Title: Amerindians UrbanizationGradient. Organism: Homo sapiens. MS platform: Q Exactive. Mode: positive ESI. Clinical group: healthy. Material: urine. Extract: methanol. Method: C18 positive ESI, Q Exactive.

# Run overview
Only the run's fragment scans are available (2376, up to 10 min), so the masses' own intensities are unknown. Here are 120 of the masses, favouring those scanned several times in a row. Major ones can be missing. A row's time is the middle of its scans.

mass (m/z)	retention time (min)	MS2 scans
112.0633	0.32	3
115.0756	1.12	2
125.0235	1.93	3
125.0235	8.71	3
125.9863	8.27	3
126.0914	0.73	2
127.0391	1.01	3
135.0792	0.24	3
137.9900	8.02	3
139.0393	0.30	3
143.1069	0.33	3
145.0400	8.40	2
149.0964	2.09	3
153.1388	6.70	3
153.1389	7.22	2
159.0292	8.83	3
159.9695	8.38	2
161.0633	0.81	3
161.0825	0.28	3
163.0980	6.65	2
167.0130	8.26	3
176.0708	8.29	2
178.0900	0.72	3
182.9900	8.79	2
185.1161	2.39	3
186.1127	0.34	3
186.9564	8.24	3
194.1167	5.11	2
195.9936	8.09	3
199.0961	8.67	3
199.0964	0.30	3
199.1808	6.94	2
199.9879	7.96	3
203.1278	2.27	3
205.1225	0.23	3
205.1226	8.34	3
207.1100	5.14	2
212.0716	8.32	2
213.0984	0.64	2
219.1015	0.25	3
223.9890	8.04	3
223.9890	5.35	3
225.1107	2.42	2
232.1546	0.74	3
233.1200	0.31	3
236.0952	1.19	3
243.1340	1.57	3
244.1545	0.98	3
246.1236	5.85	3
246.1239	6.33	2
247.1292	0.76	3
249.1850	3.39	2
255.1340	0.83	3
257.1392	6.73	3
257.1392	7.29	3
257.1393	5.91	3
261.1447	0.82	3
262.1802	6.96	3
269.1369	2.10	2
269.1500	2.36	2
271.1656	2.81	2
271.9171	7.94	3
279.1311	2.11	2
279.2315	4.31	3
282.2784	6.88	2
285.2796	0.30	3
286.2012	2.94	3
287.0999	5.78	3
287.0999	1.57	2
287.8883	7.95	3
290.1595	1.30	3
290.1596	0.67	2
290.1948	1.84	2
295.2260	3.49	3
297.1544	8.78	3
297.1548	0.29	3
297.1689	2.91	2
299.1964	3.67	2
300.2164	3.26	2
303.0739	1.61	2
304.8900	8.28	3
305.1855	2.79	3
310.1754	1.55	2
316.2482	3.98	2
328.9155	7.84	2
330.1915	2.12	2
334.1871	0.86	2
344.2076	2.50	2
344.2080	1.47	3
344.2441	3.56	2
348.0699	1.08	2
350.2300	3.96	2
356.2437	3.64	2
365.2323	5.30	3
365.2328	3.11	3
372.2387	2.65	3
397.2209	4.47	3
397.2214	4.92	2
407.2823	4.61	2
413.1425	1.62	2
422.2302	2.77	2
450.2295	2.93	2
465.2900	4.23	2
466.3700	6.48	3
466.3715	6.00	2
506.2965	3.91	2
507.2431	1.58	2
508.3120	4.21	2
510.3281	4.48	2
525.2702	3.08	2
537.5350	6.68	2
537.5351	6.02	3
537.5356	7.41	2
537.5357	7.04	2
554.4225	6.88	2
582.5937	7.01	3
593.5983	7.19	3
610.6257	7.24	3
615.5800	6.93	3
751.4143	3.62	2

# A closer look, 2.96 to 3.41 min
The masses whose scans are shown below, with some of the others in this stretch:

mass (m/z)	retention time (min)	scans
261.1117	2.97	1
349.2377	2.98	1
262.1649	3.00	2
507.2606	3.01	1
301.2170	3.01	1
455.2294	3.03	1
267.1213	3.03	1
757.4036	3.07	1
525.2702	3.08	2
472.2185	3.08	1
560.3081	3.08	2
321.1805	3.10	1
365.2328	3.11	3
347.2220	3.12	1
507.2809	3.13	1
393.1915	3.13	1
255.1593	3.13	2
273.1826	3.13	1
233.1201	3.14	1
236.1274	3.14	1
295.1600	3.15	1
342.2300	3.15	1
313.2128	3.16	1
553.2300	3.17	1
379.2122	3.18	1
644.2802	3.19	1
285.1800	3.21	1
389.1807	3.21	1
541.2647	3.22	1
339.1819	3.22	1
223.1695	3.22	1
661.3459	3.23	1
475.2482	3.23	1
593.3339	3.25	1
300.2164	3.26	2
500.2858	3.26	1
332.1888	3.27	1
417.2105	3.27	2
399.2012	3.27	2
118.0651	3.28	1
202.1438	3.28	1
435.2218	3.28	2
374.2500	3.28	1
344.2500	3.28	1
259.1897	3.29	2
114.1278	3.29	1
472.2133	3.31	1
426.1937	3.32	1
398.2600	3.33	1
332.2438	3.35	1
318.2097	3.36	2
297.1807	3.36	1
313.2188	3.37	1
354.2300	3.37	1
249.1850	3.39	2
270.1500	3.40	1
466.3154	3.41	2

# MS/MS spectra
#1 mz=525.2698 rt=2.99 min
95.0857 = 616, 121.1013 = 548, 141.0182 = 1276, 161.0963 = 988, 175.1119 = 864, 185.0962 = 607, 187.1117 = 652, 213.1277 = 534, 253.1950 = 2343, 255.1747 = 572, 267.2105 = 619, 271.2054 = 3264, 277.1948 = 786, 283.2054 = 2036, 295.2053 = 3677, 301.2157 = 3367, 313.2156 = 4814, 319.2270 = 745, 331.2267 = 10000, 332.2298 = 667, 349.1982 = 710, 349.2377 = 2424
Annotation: Likely formula C27H40O10 ([M+H]+, ion C27H41O10+).
Structure candidates for C27H40O10 [M+H]+, most likely first:
- CC12CC(=O)C3C(CCC4CC(O)CCC43C)C1CCC2C(=O)COC1OC(C(=O)O)C(O)C(O)C1O (0.08)
- CC12CC(=O)C3C(CCC4CC(OC5OC(C(=O)O)C(O)C(O)C5O)CCC43C)C1CCC2C(=O)CO (0.07)
- CC12CCC(=O)CC1CCC1C2CCC2(C)C1CCC2(O)C(=O)COC1OC(C(=O)O)C(O)C(O)C1O (in silico) (0.03)
- none of these (0.82)
Peak formulas, by exact mass:
- 95.0857: C7H11+
- 121.1013: C9H13+
- 141.0182: C6H5O4+
- 161.0963: C11H13O+
- 175.1119: C12H15O+
- 185.0962: C13H13O+
- 187.1117: C13H15O+
- 213.1277: C15H17O+
- 253.1950: C19H25+
- 255.1747: C18H23O+
- 267.2105: C20H27+
- 271.2054: C19H27O+
- 277.1948: C21H25+
- 283.2054: C20H27O+
- 295.2053: C21H27O+
- 301.2157: C20H29O2+
- 313.2156: C21H29O2+
- 319.2270: C20H31O3+
- 331.2267: C21H31O3+
- 349.2377: C21H33O4+

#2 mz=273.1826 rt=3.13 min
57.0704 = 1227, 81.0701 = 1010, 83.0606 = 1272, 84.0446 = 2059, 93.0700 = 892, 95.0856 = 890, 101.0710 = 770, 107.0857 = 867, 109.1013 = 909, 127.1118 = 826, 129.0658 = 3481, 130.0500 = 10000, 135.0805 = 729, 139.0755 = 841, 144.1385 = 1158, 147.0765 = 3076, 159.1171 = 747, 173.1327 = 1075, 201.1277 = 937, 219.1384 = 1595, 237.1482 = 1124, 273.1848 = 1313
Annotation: [M+H]+ of C13H24N2O4, probably N-octanoylglutamine, CCCCCCCC(=O)NC(CCC(N)=O)C(=O)O.
Structure candidates for C13H24N2O4 [M+H]+, most likely first:
- N-octanoylglutamine, CCCCCCCC(=O)NC(CCC(N)=O)C(=O)O (0.72)
- none of these (0.28)
Peak formulas, by exact mass:
- 57.0704: C4H9+ from *CCCC
- 81.0701: C6H9+
- 83.0606: C4H7N2+
- 84.0446: C4H6NO+
- 93.0700: C7H9+
- 95.0856: C7H11+
- 101.0710: C4H9N2O+
- 107.0857: C8H11+
- 109.1013: C8H13+
- 127.1118: C8H15O+ from *C(=O)CCCCCCC
- 129.0658: C5H9N2O2+
- 130.0500: C5H8NO3+ from *C(CCC(N)=O)C(=O)O
- 135.0805: C9H11O+
- 139.0755: C8H11O2+
- 144.1385: C8H18NO+ from *NC(=O)CCCCCCC
- 147.0765: C5H11N2O3+ from *NC(CCC(N)=O)C(=O)O
- 159.1171: C12H15+

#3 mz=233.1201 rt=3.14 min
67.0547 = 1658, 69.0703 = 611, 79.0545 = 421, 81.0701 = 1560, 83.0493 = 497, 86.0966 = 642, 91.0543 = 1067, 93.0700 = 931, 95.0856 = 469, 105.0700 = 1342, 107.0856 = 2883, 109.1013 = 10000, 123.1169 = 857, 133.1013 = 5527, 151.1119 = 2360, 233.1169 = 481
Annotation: Ion formula probably C11H21O3S+. The call may need more than this one scan.
Peak formulas, by exact mass:
- 67.0547: C5H7+
- 69.0703: C5H9+
- 79.0545: C6H7+
- 81.0701: C6H9+
- 83.0493: C5H7O+
- 91.0543: C7H7+
- 93.0700: C7H9+
- 95.0856: C7H11+
- 105.0700: C8H9+
- 107.0856: C8H11+
- 109.1013: C8H13+
- 123.1169: C9H15+
- 133.1013: C10H13+
- 151.1119: C10H15O+

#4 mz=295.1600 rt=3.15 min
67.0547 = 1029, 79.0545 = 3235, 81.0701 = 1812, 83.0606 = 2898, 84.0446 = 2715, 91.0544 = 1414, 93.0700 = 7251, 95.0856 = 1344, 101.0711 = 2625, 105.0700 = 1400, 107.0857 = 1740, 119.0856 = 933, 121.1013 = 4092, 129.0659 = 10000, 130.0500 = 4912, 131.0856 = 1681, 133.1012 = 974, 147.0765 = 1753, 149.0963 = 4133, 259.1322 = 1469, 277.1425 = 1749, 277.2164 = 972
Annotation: Small ions: 147.0765 C5H11N2O3+, 130.0500 C5H8NO3+, 129.0659 C5H9N2O2+, 101.0711 C4H9N2O+, 95.0856 C7H11+, 93.0700 C7H9+, 91.0544 C7H7+, 84.0446 C4H6NO+, 83.0606 C4H7N2+, 81.0701 C6H9+, 79.0545 C6H7+, 67.0547 C5H7+.

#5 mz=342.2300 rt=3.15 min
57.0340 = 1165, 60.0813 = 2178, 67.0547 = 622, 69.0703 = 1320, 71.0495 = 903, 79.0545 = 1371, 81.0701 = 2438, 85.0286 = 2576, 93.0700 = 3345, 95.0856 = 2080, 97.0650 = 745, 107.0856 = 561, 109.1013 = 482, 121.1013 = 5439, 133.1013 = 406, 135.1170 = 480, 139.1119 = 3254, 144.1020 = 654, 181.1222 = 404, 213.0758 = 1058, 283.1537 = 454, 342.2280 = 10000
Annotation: Small ions: 135.1170 C10H15+, 133.1013 C10H13+, 121.1013 C9H13+, 109.1013 C8H13+, 107.0856 C8H11+, 97.0650 C6H9O+, 95.0856 C7H11+, 93.0700 C7H9+, 85.0286 C4H5O2+, 81.0701 C6H9+, 79.0545 C6H7+, 71.0495 C4H7O+, 69.0703 C5H9+, 67.0547 C5H7+, 60.0813 C3H10N+, 57.0340 C3H5O+.

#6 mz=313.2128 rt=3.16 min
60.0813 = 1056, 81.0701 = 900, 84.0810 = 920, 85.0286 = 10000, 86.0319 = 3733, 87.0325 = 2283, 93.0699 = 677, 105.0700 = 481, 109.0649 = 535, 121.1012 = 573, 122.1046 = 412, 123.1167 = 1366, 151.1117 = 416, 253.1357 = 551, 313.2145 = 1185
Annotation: Ion formula probably C16H29N2O4+. This scan alone may not settle the call.
Peak formulas, by exact mass:
- 60.0813: C3H10N+
- 81.0701: C6H9+
- 84.0810: C5H10N+
- 85.0286: C4H5O2+
- 93.0699: C7H9+
- 105.0700: C8H9+
- 109.0649: C7H9O+
- 121.1012: C9H13+
- 123.1167: C9H15+
- 151.1117: C10H15O+
- 313.2145: C16H29N2O4+ precursor

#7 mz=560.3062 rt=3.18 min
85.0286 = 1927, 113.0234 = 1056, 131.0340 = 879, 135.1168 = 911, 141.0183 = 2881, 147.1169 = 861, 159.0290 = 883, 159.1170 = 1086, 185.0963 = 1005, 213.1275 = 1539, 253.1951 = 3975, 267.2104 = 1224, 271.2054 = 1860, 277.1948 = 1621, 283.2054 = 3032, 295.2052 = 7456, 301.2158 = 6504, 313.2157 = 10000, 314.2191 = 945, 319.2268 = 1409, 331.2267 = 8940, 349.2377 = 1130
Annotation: Likely formula C27H42O11 ([M+NH4]+, ion C27H46NO11+). Likely class: Steroids and steroid derivatives.
Structure candidates for C27H42O11 [M+NH4]+, most likely first:
- CC12CCC(OC3OC(C(=O)O)C(O)C(O)C3O)CC1CCC1C2C(O)CC2(C)C1CCC2(O)C(=O)CO (0.12)
- Cortolone-3-glucuronide, CC12CC(OC3OC(C(=O)O)C(O)C(O)C3O)CCC1CCC1C2C(=O)CC2(C)C1CCC2(O)C(O)CO (0.09)
- none of these (0.79)
Peak formulas, by exact mass:
- 85.0286: C4H5O2+
- 113.0234: C5H5O3+
- 131.0340: C5H7O4+
- 135.1168: C10H15+
- 141.0183: C6H5O4+
- 147.1169: C11H15+
- 159.0290: C6H7O5+
- 159.1170: C12H15+
- 185.0963: C13H13O+
- 213.1275: C15H17O+
- 253.1951: C19H25+
- 267.2104: C20H27+
- 271.2054: C19H27O+
- 277.1948: C21H25+
- 283.2054: C20H27O+
- 295.2052: C21H27O+
- 301.2158: C20H29O2+
- 319.2268: C20H31O3+
- 331.2267: C21H31O3+
- 349.2377: C21H33O4+

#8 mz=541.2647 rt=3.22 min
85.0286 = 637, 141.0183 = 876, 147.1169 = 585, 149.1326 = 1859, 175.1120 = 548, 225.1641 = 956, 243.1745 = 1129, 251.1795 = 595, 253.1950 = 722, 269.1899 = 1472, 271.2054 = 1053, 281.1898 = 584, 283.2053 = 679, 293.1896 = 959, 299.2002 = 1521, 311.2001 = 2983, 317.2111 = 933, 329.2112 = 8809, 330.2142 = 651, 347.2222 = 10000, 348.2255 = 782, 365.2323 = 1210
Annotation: [M+H]+ of C27H40O11; a weak lead is CC12CCC(OC3OC(C(=O)O)C(O)C(O)C3O)CC1CCC1C2C(=O)CC2(C)C1CCC2(O)C(=O)CO or something close to it.
Structure candidates for C27H40O11 [M+H]+, most likely first:
- CC12CCC(OC3OC(C(=O)O)C(O)C(O)C3O)CC1CCC1C2C(=O)CC2(C)C1CCC2(O)C(=O)CO (0.33)
- CC12CCC(O)CC1CCC1C2C(=O)CC2(C)C1CCC2(O)C(=O)COC1OC(C(=O)O)C(O)C(O)C1O (0.23)
- none of these (0.44)
Peak formulas, by exact mass:
- 85.0286: C4H5O2+
- 141.0183: C6H5O4+
- 147.1169: C11H15+
- 149.1326: C11H17+
- 175.1120: C12H15O+
- 225.1641: C17H21+
- 243.1745: C17H23O+
- 251.1795: C19H23+
- 253.1950: C19H25+
- 269.1899: C19H25O+
- 271.2054: C19H27O+
- 281.1898: C20H25O+
- 283.2053: C20H27O+
- 293.1896: C21H25O+
- 299.2002: C20H27O2+
- 311.2001: C21H27O2+
- 317.2111: C20H29O3+
- 329.2112: C21H29O3+
- 347.2222: C21H31O4+
- 365.2323: C21H33O5+

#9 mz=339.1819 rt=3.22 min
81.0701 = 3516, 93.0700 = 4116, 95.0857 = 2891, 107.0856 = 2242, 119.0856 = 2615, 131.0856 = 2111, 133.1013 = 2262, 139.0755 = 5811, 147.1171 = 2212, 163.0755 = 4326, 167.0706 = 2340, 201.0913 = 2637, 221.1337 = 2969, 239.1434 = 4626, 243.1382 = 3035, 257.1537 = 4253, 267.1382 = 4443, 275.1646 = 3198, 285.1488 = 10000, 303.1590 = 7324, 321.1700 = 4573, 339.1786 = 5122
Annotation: Likely formula C18H26O6 ([M+H]+, ion C18H27O6+).
Peak formulas, by exact mass:
- 81.0701: C6H9+
- 93.0700: C7H9+
- 95.0857: C7H11+
- 107.0856: C8H11+
- 119.0856: C9H11+
- 131.0856: C10H11+
- 133.1013: C10H13+
- 139.0755: C8H11O2+
- 147.1171: C11H15+
- 163.0755: C10H11O2+
- 167.0706: C9H11O3+
- 221.1337: C17H17+
- 239.1434: C17H19O+
- 243.1382: C16H19O2+
- 257.1537: C17H21O2+
- 267.1382: C18H19O2+
- 275.1646: C17H23O3+ (CH2O2 + H2O lost)
- 285.1488: C18H21O3+ (3 H2O lost)
- 303.1590: C18H23O4+ (2 H2O lost)
- 321.1700: C18H25O5+ (H2O lost)
- 339.1786: C18H27O6+ precursor

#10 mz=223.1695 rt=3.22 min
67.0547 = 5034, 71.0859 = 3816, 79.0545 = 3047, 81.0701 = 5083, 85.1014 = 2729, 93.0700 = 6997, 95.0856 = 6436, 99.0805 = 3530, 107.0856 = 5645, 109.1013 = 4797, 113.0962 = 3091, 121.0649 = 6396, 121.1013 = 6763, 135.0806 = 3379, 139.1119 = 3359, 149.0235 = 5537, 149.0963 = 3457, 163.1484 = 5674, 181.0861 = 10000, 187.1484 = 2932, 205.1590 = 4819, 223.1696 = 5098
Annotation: Ion formula C14H23O2+; adduct and structure open.
Peak formulas, by exact mass:
- 67.0547: C5H7+
- 71.0859: C5H11+
- 79.0545: C6H7+
- 81.0701: C6H9+
- 85.1014: C6H13+
- 93.0700: C7H9+
- 95.0856: C7H11+
- 99.0805: C6H11O+
- 107.0856: C8H11+
- 109.1013: C8H13+
- 113.0962: C7H13O+
- 121.0649: C8H9O+
- 121.1013: C9H13+
- 135.0806: C9H11O+ (C5H12O lost)
- 139.1119: C9H15O+ (C5H8O lost)
- 149.0963: C10H13O+ (C4H10O lost)
- 163.1484: C12H19+ (C2H4O2 lost)
- 187.1484: C14H19+ (2 H2O lost)
- 205.1590: C14H21O+ (H2O lost)
- 223.1696: C14H23O2+ precursor

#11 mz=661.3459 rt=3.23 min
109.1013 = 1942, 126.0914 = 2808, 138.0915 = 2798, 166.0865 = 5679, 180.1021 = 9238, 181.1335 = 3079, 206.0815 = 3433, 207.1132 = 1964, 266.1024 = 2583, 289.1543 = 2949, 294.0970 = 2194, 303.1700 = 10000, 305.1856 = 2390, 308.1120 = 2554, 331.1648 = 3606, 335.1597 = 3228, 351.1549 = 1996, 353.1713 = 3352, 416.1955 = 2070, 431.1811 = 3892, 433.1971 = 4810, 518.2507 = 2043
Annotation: Ion formula probably C33H49N4O10+.
Peak formulas, by exact mass:
- 109.1013: C8H13+
- 126.0914: C7H12NO+
- 138.0915: C8H12NO+
- 166.0865: C9H12NO2+
- 180.1021: C10H14NO2+
- 181.1335: C10H17N2O+
- 206.0815: C11H12NO3+
- 207.1132: C11H15N2O2+
- 266.1024: C13H16NO5+
- 289.1543: C16H21N2O3+
- 294.0970: C14H16NO6+
- 303.1700: C17H23N2O3+
- 305.1856: C17H25N2O3+
- 331.1648: C18H23N2O4+
- 335.1597: C17H23N2O5+
- 351.1549: C17H23N2O6+
- 353.1713: C17H25N2O6+
- 416.1955: C22H28N2O6+•
- 431.1811: C22H27N2O7+
- 433.1971: C22H29N2O7+
- 518.2507: C26H36N3O8+

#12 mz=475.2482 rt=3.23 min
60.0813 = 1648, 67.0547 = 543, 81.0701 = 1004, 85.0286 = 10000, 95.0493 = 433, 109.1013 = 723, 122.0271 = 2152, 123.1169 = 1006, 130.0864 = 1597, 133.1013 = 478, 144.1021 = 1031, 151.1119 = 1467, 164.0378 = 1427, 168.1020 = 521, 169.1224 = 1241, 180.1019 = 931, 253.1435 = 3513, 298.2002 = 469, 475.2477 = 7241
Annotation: Likely formula C22H38N2O7S ([M+H]+, ion C22H39N2O7S+).
Structure candidates for C22H38N2O7S [M+H]+, most likely first:
- CCCCCC=CC(CC(=O)OC(CC(=O)[O-])C[N+](C)(C)C)SCC(NC(C)=O)C(=O)O (in silico) (0.11)
- CCCCCC=CC(CC(=O)OC(CCC(=O)[O-])[N+](C)(C)C)SCC(NC(C)=O)C(=O)O (in silico) (0.05)
- none of these (0.84)
Peak formulas, by exact mass:
- 60.0813: C3H10N+
- 67.0547: C5H7+
- 81.0701: C6H9+
- 85.0286: C4H5O2+
- 95.0493: C6H7O+
- 109.1013: C8H13+
- 122.0271: C3H8NO2S+
- 123.1169: C9H15+
- 130.0864: C6H12NO2+
- 133.1013: C10H13+
- 144.1021: C7H14NO2+
- 151.1119: C10H15O+
- 164.0378: C5H10NO3S+
- 168.1020: C9H14NO2+
- 169.1224: C10H17O2+
- 180.1019: C10H14NO2+
- 253.1435: C14H21O4+
- 298.2002: C16H28NO4+
- 475.2477: C22H39N2O7S+ precursor

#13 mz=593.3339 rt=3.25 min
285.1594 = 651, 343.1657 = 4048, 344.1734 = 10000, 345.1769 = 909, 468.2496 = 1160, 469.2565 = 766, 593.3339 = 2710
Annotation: Likely formula C33H44N4O6 ([M+H]+, ion C33H45N4O6+). Likely class: Tetrapyrroles and derivatives.
Structure candidates for C33H44N4O6 [M+H]+, most likely first:
- CCC1=C(C)C(Cc2[nH]c(C=C3N=C(CC4NC(=O)C(C)C4CC)C(C)=C3CCC(=O)O)c(CCC(=O)O)c2C)NC1=O (in silico) (0.16)
- none of these (0.84)
Peak formulas, by exact mass:
- 285.1594: C17H21N2O2+
- 343.1657: C19H23N2O4+
- 344.1734: C19H24N2O4+•
- 468.2496: C26H34N3O5+
- 593.3339: C33H45N4O6+ precursor

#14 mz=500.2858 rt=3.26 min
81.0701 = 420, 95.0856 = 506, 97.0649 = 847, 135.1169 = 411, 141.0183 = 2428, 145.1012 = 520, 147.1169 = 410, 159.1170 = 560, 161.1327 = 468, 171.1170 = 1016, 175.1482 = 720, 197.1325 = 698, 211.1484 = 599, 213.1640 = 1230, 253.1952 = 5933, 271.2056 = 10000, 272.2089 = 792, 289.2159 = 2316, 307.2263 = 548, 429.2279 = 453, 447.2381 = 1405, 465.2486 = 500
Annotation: [M+NH4]+ of C25H38O9; a weak lead is 11-beta-hydroxyandrosterone-3-glucuronide, CC12CC(O)C3C(CCC4CC(OC5OC(C(=O)O)C(O)C(O)C5O)CCC43C)C1CCC2=O or something close to it.
Structure candidates for C25H38O9 [M+NH4]+, most likely first:
- 11-beta-hydroxyandrosterone-3-glucuronide, CC12CC(O)C3C(CCC4CC(OC5OC(C(=O)O)C(O)C(O)C5O)CCC43C)C1CCC2=O (0.41)
- CC12CCC3C(CCC4CC(OC5OC(C(=O)O)C(O)C(O)C5O)CC(O)C43C)C1CCC2=O (0.07)
- none of these (0.52)
Peak formulas, by exact mass:
- 81.0701: C6H9+
- 95.0856: C7H11+
- 97.0649: C6H9O+
- 135.1169: C10H15+
- 141.0183: C6H5O4+
- 145.1012: C11H13+
- 147.1169: C11H15+
- 159.1170: C12H15+
- 161.1327: C12H17+
- 171.1170: C13H15+
- 175.1482: C13H19+
- 197.1325: C15H17+
- 211.1484: C16H19+
- 213.1640: C16H21+
- 253.1952: C19H25+
- 271.2056: C19H27O+
- 289.2159: C19H29O2+
- 307.2263: C19H31O3+
- 429.2279: C25H33O6+
- 447.2381: C25H35O7+ (2 H2O + NH3 lost)
- 465.2486: C25H37O8+ (H2O + NH3 lost)

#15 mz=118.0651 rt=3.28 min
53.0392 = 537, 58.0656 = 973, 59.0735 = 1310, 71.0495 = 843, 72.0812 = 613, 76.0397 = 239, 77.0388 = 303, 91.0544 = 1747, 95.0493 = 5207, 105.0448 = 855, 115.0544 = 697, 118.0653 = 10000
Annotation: Ion formula C8H8N+; adduct and structure open.

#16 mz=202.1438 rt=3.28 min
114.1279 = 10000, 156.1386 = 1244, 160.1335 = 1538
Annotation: [M+H]+ of C10H19NO3, probably N-Acetylaminooctanoic acid, CCCCCCC(NC(C)=O)C(=O)O.
Structure candidates for C10H19NO3 [M+H]+, most likely first:
- N-Acetylaminooctanoic acid, CCCCCCC(NC(C)=O)C(=O)O (0.73)
- none of these (0.27)
Peak formulas, by exact mass:
- 114.1279: C7H16N+ (C3H4O3 lost)
- 156.1386: C9H18NO+ (CH2O2 lost)
- 160.1335: C8H18NO2+ (C2H2O lost)

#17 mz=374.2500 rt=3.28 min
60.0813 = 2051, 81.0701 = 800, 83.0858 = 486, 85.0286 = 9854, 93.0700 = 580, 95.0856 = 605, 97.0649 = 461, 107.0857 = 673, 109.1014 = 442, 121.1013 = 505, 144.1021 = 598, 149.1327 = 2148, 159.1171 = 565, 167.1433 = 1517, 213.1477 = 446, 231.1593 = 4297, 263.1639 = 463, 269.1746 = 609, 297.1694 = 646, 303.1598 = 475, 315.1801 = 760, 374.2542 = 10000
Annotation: Small ions: 167.1433 C11H19O+, 159.1171 C12H15+, 149.1327 C11H17+, 144.1021 C7H14NO2+, 121.1013 C9H13+, 107.0857 C8H11+, 95.0856 C7H11+, 93.0700 C7H9+, 85.0286 C4H5O2+, 81.0701 C6H9+, 60.0813 C3H10N+.

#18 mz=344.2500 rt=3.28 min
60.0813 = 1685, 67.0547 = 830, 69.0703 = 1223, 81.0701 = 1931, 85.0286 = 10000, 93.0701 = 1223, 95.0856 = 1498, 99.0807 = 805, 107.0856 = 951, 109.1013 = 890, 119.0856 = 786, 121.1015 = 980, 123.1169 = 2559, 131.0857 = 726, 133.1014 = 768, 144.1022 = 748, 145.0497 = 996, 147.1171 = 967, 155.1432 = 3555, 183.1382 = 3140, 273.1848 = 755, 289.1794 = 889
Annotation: Small ions: 144.1022 C7H14NO2+, 133.1014 C10H13+, 131.0857 C10H11+, 123.1169 C9H15+, 121.1015 C9H13+, 119.0856 C9H11+, 109.1013 C8H13+, 107.0856 C8H11+, 99.0807 C6H11O+, 95.0856 C7H11+, 93.0701 C7H9+, 85.0286 C4H5O2+, 81.0701 C6H9+, 69.0703 C5H9+, 67.0547 C5H7+, 60.0813 C3H10N+.

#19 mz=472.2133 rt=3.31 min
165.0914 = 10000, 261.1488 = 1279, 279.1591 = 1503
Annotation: Candidate ion formulas, none certain: C29H30NO5+, score 0.32; C17H34N3O12+, score 0.28.

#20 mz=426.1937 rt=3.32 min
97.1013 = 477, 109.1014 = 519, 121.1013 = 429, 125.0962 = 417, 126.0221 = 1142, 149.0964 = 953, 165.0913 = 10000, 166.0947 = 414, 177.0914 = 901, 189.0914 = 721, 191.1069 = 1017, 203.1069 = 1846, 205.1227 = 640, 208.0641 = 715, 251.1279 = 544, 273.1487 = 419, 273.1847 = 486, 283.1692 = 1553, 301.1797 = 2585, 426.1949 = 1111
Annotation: Likely formula C21H31NO6S ([M+H]+, ion C21H32NO6S+).
Peak formulas, by exact mass:
- 97.1013: C7H13+
- 109.1014: C8H13+
- 121.1013: C9H13+
- 125.0962: C8H13O+
- 126.0221: C2H8NO3S+
- 149.0964: C10H13O+
- 165.0913: C10H13O2+
- 177.0914: C11H13O2+
- 189.0914: C12H13O2+
- 191.1069: C12H15O2+
- 203.1069: C13H15O2+
- 205.1227: C13H17O2+
- 208.0641: C7H14NO4S+
- 251.1279: C14H19O4+
- 273.1487: C17H21O3+
- 273.1847: C18H25O2+
- 283.1692: C19H23O2+
- 301.1797: C19H25O3+
- 426.1949: C21H32NO6S+ precursor

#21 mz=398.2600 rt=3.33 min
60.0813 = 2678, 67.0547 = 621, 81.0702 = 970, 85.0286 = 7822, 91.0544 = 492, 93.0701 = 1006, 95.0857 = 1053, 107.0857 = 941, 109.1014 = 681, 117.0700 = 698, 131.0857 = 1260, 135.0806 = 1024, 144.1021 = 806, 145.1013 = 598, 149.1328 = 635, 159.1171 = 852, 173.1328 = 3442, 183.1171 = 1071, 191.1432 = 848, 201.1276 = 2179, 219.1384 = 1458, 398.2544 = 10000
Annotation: Small ions: 173.1328 C13H17+, 159.1171 C12H15+, 149.1328 C11H17+, 145.1013 C11H13+, 144.1021 C7H14NO2+, 131.0857 C10H11+, 117.0700 C9H9+, 109.1014 C8H13+, 107.0857 C8H11+, 95.0857 C7H11+, 93.0701 C7H9+, 91.0544 C7H7+, 85.0286 C4H5O2+, 81.0702 C6H9+, 67.0547 C5H7+, 60.0813 C3H10N+.

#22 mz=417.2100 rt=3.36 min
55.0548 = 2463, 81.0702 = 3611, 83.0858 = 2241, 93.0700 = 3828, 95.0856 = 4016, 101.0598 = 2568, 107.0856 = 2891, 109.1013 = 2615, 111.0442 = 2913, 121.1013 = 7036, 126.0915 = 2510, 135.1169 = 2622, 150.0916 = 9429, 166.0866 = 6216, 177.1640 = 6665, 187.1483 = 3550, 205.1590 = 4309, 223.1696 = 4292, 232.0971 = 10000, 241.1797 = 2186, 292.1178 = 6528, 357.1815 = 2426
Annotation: Ion formula probably C20H33O9+. This scan alone may not settle the call.
Peak formulas, by exact mass:
- 55.0548: C4H7+
- 81.0702: C6H9+
- 83.0858: C6H11+
- 93.0700: C7H9+
- 95.0856: C7H11+
- 101.0598: C5H9O2+
- 107.0856: C8H11+
- 109.1013: C8H13+
- 111.0442: C6H7O2+
- 121.1013: C9H13+
- 135.1169: C10H15+
- 177.1640: C13H21+
- 187.1483: C14H19+
- 205.1590: C14H21O+
- 223.1696: C14H23O2+
- 241.1797: C14H25O3+

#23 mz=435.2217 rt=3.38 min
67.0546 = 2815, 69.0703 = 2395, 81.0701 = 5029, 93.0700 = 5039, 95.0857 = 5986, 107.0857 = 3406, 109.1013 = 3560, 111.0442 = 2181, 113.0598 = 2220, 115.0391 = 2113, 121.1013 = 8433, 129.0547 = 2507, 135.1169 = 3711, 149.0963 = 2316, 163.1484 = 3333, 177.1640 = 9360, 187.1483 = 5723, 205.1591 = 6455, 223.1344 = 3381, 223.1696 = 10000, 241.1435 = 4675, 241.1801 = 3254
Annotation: Candidate ion formulas, none certain: C20H35O10+, score 0.78. The first would be C20H34O10 as [M+H]+. Under C20H35O10+: assigned product ions: 241.1801 C14H25O3+, 241.1435 C13H21O4+, 223.1696 C14H23O2+, 205.1591 C14H21O+, 187.1483 C14H19+, 177.1640 C13H21+, 163.1484 C12H19+, 149.0963 C10H13O+, 135.1169 C10H15+, 129.0547 C6H9O3+, 121.1013 C9H13+, 115.0391 C5H7O3+, 113.0598 C6H9O2+, 111.0442 C6H7O2+, 109.1013 C8H13+, 107.0857 C8H11+, 95.0857 C7H11+, 93.0700 C7H9+, 81.0701 C6H9+, 69.0703 C5H9+, 67.0546 C5H7+.

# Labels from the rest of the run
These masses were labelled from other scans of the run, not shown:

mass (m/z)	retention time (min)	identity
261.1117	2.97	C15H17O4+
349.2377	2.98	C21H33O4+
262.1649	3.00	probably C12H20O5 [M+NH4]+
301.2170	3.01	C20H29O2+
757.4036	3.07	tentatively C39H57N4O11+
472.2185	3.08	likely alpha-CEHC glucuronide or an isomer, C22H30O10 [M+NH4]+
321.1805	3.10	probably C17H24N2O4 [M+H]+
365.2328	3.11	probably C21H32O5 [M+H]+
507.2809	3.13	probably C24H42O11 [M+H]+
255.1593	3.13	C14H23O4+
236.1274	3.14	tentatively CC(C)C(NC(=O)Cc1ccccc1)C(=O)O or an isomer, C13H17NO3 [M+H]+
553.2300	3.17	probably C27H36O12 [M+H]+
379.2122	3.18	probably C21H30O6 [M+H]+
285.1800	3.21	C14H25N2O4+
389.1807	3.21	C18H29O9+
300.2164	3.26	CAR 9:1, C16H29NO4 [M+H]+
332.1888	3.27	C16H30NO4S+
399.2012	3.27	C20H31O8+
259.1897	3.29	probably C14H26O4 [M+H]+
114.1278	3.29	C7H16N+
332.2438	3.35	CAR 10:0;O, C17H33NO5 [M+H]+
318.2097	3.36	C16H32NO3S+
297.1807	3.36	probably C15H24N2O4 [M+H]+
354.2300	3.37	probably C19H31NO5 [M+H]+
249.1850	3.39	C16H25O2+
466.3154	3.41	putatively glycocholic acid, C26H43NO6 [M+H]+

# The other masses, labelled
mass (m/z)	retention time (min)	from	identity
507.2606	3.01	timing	probably [M+H-2H2O]+ of the molecule that gives 560.3081 (C27H42O11)
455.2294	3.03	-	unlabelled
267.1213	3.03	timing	probably [M+Na]+ of the molecule that gives 262.1649 (C12H20O5)
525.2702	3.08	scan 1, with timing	probably [M+H-H2O]+ of the molecule that gives 560.3081 (C27H42O11)
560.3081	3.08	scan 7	probably C27H42O11 [M+NH4]+
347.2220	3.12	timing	probably [M+H-H2O]+ of the molecule that gives 365.2328 (C21H32O5)
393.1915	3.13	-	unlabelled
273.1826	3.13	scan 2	likely N-octanoylglutamine, C13H24N2O4 [M+H]+
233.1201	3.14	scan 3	tentatively C11H21O3S+
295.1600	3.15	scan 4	unlabelled
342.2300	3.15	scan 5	unlabelled
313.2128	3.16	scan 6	tentatively C16H29N2O4+
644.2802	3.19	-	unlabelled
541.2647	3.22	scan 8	tentatively CC12CCC(OC3OC(C(=O)O)C(O)C(O)C3O)CC1CCC1C2C(=O)CC2(C)C1CCC2(O)C(=O)CO or an isomer, C27H40O11 [M+H]+
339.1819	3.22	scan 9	probably C18H26O6 [M+H]+
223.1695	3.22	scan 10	C14H23O2+
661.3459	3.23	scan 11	tentatively C33H49N4O10+
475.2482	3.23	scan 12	probably C22H38N2O7S [M+H]+
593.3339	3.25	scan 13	probably C33H44N4O6 [M+H]+
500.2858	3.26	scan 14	tentatively 11-beta-hydroxyandrosterone-3-glucuronide or an isomer, C25H38O9 [M+NH4]+
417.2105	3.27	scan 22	tentatively C20H33O9+
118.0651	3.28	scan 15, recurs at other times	probably C8H8N+ (perhaps background, or a peak's tail)
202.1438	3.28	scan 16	likely N-Acetylaminooctanoic acid, C10H19NO3 [M+H]+
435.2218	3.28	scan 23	unlabelled
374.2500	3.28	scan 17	unlabelled
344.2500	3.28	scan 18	unlabelled
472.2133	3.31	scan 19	unlabelled
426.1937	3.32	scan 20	probably C21H31NO6S [M+H]+
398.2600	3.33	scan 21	unlabelled
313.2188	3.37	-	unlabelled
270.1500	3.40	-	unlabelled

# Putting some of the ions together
- At 3.00 min, 2 masses probably come from one molecule, C12H20O5: 262.1649 [M+NH4]+ and 267.1213 [M+Na]+.
- At 3.08 min, 3 masses probably come from one molecule, C27H42O11: 560.3081 [M+NH4]+, 525.2702 [M+H-H2O]+ and 507.2606 [M+H-2H2O]+.
- At 3.11 min, 2 masses probably come from one molecule, C21H32O5: 365.2328 [M+H]+ and 347.2220 [M+H-H2O]+.